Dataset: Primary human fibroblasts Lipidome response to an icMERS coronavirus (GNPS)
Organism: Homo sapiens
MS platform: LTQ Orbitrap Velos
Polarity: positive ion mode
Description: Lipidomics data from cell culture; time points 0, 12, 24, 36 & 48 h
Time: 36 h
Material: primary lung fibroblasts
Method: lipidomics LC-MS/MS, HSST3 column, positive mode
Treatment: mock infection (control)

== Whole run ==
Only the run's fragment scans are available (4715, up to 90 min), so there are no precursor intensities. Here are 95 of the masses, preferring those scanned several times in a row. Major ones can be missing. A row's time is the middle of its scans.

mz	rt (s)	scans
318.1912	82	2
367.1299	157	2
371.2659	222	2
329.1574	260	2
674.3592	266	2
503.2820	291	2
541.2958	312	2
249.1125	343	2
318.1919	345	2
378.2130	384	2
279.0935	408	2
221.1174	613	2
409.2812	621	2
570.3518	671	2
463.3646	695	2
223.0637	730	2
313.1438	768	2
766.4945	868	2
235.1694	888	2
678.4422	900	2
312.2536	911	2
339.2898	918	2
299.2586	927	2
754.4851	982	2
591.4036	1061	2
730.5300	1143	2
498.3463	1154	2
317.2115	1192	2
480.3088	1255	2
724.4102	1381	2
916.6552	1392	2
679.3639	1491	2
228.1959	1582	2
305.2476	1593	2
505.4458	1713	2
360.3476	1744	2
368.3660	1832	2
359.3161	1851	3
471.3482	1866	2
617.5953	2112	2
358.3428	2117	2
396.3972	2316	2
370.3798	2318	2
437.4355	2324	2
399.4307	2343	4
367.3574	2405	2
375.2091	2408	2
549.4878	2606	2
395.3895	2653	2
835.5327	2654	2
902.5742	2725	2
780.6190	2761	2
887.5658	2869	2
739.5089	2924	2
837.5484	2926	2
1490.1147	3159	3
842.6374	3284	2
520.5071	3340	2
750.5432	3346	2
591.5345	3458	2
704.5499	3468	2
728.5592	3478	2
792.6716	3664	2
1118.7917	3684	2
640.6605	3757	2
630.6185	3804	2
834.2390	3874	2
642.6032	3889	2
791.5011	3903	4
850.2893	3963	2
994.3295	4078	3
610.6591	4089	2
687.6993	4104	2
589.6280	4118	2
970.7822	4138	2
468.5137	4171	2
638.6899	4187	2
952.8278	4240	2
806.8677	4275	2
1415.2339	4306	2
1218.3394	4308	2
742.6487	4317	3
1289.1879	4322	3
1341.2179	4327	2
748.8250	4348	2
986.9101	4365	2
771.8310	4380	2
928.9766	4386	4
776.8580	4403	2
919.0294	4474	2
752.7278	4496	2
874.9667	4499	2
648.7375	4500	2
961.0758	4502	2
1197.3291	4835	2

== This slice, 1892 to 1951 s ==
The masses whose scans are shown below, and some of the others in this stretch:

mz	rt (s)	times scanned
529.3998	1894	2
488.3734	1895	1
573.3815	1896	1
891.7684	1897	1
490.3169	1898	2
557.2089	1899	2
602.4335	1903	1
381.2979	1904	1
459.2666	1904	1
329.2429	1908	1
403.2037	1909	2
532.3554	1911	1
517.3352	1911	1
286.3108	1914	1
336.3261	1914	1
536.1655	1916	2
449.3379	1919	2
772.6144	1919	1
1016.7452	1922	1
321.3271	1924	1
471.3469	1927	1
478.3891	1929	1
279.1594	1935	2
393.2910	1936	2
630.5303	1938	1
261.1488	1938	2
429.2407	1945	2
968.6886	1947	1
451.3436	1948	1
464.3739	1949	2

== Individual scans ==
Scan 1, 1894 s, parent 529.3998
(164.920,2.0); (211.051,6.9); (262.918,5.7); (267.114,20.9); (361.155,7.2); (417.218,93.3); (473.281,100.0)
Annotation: Ion formula C32H53N2O4+; adduct and structure open. Another ion of the same compound would help confirm this. Much of the strong signal is not assigned to this ion.

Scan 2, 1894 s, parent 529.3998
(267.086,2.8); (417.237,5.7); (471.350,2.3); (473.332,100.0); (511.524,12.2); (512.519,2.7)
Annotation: Ion formula C32H53N2O4+; adduct and structure open. Another ion of the same compound would help confirm this. Much of the strong signal is not assigned to this ion.

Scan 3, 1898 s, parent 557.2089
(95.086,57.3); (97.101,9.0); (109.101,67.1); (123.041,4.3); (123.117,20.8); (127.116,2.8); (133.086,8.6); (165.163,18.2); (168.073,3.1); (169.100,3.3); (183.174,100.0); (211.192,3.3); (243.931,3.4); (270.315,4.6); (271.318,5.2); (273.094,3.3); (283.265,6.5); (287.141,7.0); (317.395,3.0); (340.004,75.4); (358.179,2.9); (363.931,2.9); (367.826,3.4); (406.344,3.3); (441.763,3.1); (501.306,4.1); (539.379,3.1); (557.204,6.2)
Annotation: Low-mass fragments fit 165.163 C12H21+, 123.117 C9H15+, 109.101 C8H13+, 97.101 C7H13+, 95.086 C7H11+. No confident formula. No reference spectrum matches.

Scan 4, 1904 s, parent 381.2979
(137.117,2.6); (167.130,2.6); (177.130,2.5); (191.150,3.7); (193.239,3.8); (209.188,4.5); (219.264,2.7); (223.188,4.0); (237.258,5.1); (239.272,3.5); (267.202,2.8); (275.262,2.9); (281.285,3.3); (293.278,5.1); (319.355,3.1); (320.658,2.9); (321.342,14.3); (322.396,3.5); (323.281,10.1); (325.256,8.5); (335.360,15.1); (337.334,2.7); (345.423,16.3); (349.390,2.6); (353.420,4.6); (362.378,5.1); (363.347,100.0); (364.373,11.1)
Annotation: Best ion formula, uncertain: C21H42NaO4+. This scan alone may not settle the call.

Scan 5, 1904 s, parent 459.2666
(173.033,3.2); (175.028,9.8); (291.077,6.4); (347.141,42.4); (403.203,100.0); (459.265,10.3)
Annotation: Best ion formula, uncertain: C27H40O4P+.
Fragment ions: 291.077 = C15H16O4P+; 347.141 = C19H24O4P+; 403.203 = C23H32O4P+ (loss of C4H8); 459.265 = C27H40O4P+ (precursor)

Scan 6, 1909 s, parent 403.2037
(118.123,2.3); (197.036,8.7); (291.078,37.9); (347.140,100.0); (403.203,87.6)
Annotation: Best ion formula, uncertain: C23H32O4P+.
Fragment ions: 197.036 = C9H10O3P+; 291.078 = C15H16O4P+; 347.140 = C19H24O4P+ (loss of C4H8); 403.203 = C23H32O4P+ (precursor)
Chance of each structure for C23H31O4P [M+H]+: Cc1cc2c(c(C(C)(C)C)c1)OP(=O)(O)Oc1c(cc(C)cc1C(C)(C)C)C2 (16%); other (84%)

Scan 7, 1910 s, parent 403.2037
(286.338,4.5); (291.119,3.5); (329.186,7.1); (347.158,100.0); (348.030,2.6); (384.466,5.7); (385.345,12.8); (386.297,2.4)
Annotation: Candidate ion formulas, none certain: C22H31N2O3S+, score 0.11. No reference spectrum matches.

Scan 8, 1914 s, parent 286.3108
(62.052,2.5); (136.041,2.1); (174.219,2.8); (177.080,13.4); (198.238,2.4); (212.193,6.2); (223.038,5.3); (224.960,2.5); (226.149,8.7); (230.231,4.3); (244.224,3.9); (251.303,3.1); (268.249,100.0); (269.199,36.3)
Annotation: Best ion formula, uncertain: C18H40NO+. This scan alone may not settle the call.

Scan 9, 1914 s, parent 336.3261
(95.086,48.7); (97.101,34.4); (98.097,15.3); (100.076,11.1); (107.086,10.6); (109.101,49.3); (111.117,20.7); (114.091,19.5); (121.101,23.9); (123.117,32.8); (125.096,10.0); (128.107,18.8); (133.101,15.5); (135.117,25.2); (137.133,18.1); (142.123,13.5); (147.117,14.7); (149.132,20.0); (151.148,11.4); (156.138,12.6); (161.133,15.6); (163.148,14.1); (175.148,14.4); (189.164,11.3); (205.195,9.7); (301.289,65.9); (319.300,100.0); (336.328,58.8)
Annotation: Ion formula C22H42NO+; adduct and structure open.
Fragment ions: 95.086 = C7H11+; 97.101 = C7H13+; 98.097 = C6H12N+; 100.076 = C5H10NO+; 107.086 = C8H11+; 109.101 = C8H13+; 111.117 = C8H15+; 114.091 = C6H12NO+; 121.101 = C9H13+; 123.117 = C9H15+; 125.096 = C8H13O+; 128.107 = C7H14NO+; 133.101 = C10H13+; 135.117 = C10H15+; 137.133 = C10H17+; 142.123 = C8H16NO+; 147.117 = C11H15+; 149.132 = C11H17+; 151.148 = C11H19+; 156.138 = C9H18NO+; 161.133 = C12H17+; 163.148 = C12H19+; 175.148 = C13H19+; 205.195 = C15H25+; 301.289 = C22H37+ (loss of H2O + NH3); 319.300 = C22H39O+ (loss of NH3); 336.328 = C22H42NO+ (precursor)

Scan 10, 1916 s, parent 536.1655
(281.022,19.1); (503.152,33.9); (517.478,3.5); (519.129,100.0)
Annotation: Reads as siloxane background ion. This scan alone may not settle the call.

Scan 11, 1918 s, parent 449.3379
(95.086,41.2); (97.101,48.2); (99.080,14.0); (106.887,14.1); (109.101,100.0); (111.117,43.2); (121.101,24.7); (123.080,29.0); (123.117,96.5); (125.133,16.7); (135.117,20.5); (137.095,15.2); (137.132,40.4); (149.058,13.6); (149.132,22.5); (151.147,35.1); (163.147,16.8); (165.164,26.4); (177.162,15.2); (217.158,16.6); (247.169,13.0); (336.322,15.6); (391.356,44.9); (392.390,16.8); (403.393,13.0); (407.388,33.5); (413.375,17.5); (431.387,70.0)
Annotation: Low-mass fragments fit 165.164 C12H21+, 163.147 C12H19+, 151.147 C11H19+, 149.132 C11H17+, 137.132 C10H17+, 135.117 C10H15+, 125.133 C9H17+, 123.117 C9H15+, 121.101 C9H13+, 111.117 C8H15+, 109.101 C8H13+, 97.101 C7H13+, 95.086 C7H11+. No confident formula. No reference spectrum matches.

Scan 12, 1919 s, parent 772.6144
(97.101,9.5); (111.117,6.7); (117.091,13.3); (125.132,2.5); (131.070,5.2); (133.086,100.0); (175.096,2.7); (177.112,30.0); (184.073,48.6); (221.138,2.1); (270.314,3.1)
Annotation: Low-mass fragments fit 111.117 C8H15+, 97.101 C7H13+. No confident formula. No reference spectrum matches.

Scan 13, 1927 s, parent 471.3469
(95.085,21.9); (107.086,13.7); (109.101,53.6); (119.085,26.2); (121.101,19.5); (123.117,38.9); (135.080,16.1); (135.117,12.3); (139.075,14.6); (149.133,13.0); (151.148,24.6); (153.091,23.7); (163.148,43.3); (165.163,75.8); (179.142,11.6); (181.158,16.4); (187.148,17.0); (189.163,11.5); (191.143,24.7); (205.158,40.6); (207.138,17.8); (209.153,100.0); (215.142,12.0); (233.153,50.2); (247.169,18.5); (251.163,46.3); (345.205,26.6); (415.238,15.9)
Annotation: Likely formula C30H46O4 ([M+H]+, ion C30H47O4+).
Fragment ions: 95.085 = C7H11+; 107.086 = C8H11+; 109.101 = C8H13+; 119.085 = C9H11+; 121.101 = C9H13+; 123.117 = C9H15+; 135.080 = C9H11O+; 135.117 = C10H15+; 139.075 = C8H11O2+; 149.133 = C11H17+; 151.148 = C11H19+; 153.091 = C9H13O2+; 163.148 = C12H19+; 165.163 = C12H21+; 179.142 = C12H19O+; 181.158 = C12H21O+; 187.148 = C14H19+; 189.163 = C14H21+; 191.143 = C13H19O+; 205.158 = C14H21O+; 207.138 = C13H19O2+; 209.153 = C13H21O2+; 215.142 = C15H19O+; 233.153 = C15H21O2+; 247.169 = C16H23O2+; 251.163 = C15H23O3+; 345.205 = C21H29O4+

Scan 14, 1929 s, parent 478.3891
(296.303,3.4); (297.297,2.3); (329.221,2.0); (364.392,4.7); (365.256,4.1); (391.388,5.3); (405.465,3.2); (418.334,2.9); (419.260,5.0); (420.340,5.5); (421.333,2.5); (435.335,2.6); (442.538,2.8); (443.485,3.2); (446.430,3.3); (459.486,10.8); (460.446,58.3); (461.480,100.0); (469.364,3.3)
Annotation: Best ion formula, uncertain: C29H52NO4+. This scan alone may not settle the call. Much of the strong signal is not assigned to this ion.

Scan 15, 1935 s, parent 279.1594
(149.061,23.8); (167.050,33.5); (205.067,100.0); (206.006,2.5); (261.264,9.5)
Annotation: Likely formula C16H22O4 ([M+H]+, ion C16H23O4+). Much of the strong signal is not assigned to this ion.

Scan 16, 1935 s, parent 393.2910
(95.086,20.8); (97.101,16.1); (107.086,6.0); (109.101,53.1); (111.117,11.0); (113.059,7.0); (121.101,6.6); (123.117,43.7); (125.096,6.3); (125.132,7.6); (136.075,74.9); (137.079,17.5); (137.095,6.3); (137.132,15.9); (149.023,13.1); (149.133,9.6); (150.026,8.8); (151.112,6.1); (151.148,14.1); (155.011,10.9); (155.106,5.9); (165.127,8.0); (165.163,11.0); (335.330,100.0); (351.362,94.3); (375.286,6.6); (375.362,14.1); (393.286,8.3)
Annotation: Low-mass fragments fit 165.163 C12H21+, 151.148 C11H19+, 149.133 C11H17+, 137.132 C10H17+, 125.132 C9H17+, 123.117 C9H15+, 121.101 C9H13+, 111.117 C8H15+, 109.101 C8H13+, 107.086 C8H11+, 97.101 C7H13+, 95.086 C7H11+. No confident formula. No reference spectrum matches.

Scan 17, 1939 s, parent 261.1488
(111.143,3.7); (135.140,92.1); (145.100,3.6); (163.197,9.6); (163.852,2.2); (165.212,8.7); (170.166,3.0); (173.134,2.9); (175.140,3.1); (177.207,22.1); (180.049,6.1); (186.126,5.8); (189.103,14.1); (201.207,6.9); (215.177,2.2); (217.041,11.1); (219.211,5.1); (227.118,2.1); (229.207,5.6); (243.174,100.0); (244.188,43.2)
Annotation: Ion formula C16H21O3+; adduct and structure open. This scan alone may not settle the call. Much of the strong signal is not assigned to this ion.

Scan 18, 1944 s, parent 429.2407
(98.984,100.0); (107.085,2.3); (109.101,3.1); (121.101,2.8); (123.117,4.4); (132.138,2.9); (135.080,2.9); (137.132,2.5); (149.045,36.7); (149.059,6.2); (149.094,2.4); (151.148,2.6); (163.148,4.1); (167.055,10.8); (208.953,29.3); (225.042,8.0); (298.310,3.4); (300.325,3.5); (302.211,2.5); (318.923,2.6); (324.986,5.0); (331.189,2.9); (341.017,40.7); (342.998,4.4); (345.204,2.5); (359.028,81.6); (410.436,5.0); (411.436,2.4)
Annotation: Reads as siloxane background ion.

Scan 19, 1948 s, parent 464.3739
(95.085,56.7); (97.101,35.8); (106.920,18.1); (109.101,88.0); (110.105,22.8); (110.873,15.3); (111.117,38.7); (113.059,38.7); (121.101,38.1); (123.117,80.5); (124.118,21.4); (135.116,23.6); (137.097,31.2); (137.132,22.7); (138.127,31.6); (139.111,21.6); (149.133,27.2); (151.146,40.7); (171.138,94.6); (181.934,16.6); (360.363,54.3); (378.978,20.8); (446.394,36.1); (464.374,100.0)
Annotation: Best ion formula, uncertain: C28H50NO4+. This scan alone may not settle the call.
Fragment ions: 95.085 = C7H11+; 97.101 = C7H13+; 109.101 = C8H13+; 111.117 = C8H15+; 113.059 = C6H9O2+; 121.101 = C9H13+; 123.117 = C9H15+; 135.116 = C10H15+; 137.132 = C10H17+; 138.127 = C9H16N+; 139.111 = C9H15O+; 149.133 = C11H17+; 171.138 = C10H19O2+; 360.363 = C25H46N+; 464.374 = C28H50NO4+ (precursor)

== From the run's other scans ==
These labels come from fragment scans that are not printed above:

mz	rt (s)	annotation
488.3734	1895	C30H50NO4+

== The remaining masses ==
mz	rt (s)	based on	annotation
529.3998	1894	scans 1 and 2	probably C32H53N2O4+ (the spectrum may be mixed)
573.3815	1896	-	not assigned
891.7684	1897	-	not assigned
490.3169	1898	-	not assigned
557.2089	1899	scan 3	not assigned
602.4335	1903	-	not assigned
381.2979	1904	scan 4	tentatively C21H42NaO4+
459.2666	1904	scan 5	tentatively C27H40O4P+
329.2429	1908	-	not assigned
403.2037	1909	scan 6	tentatively C23H32O4P+
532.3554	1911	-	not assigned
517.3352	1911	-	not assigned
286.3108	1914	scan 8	tentatively C18H40NO+
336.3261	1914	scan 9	C22H42NO+
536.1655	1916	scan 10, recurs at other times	probably a siloxane background ion (perhaps background, or a peak's tail)
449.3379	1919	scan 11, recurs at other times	not assigned (perhaps background, or a peak's tail)
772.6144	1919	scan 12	not assigned
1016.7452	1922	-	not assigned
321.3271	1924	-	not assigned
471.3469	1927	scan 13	probably C30H46O4 [M+H]+
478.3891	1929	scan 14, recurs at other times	tentatively C29H52NO4+ (the spectrum may be mixed) (perhaps background, or a peak's tail)
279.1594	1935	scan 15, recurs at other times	probably C16H22O4 [M+H]+ (the spectrum may be mixed) (perhaps background, or a peak's tail)
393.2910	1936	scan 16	not assigned
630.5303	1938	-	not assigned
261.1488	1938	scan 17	probably C16H21O3+ (the spectrum may be mixed)
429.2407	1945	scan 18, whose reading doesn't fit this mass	not assigned
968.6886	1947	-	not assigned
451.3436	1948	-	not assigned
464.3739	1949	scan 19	tentatively C28H50NO4+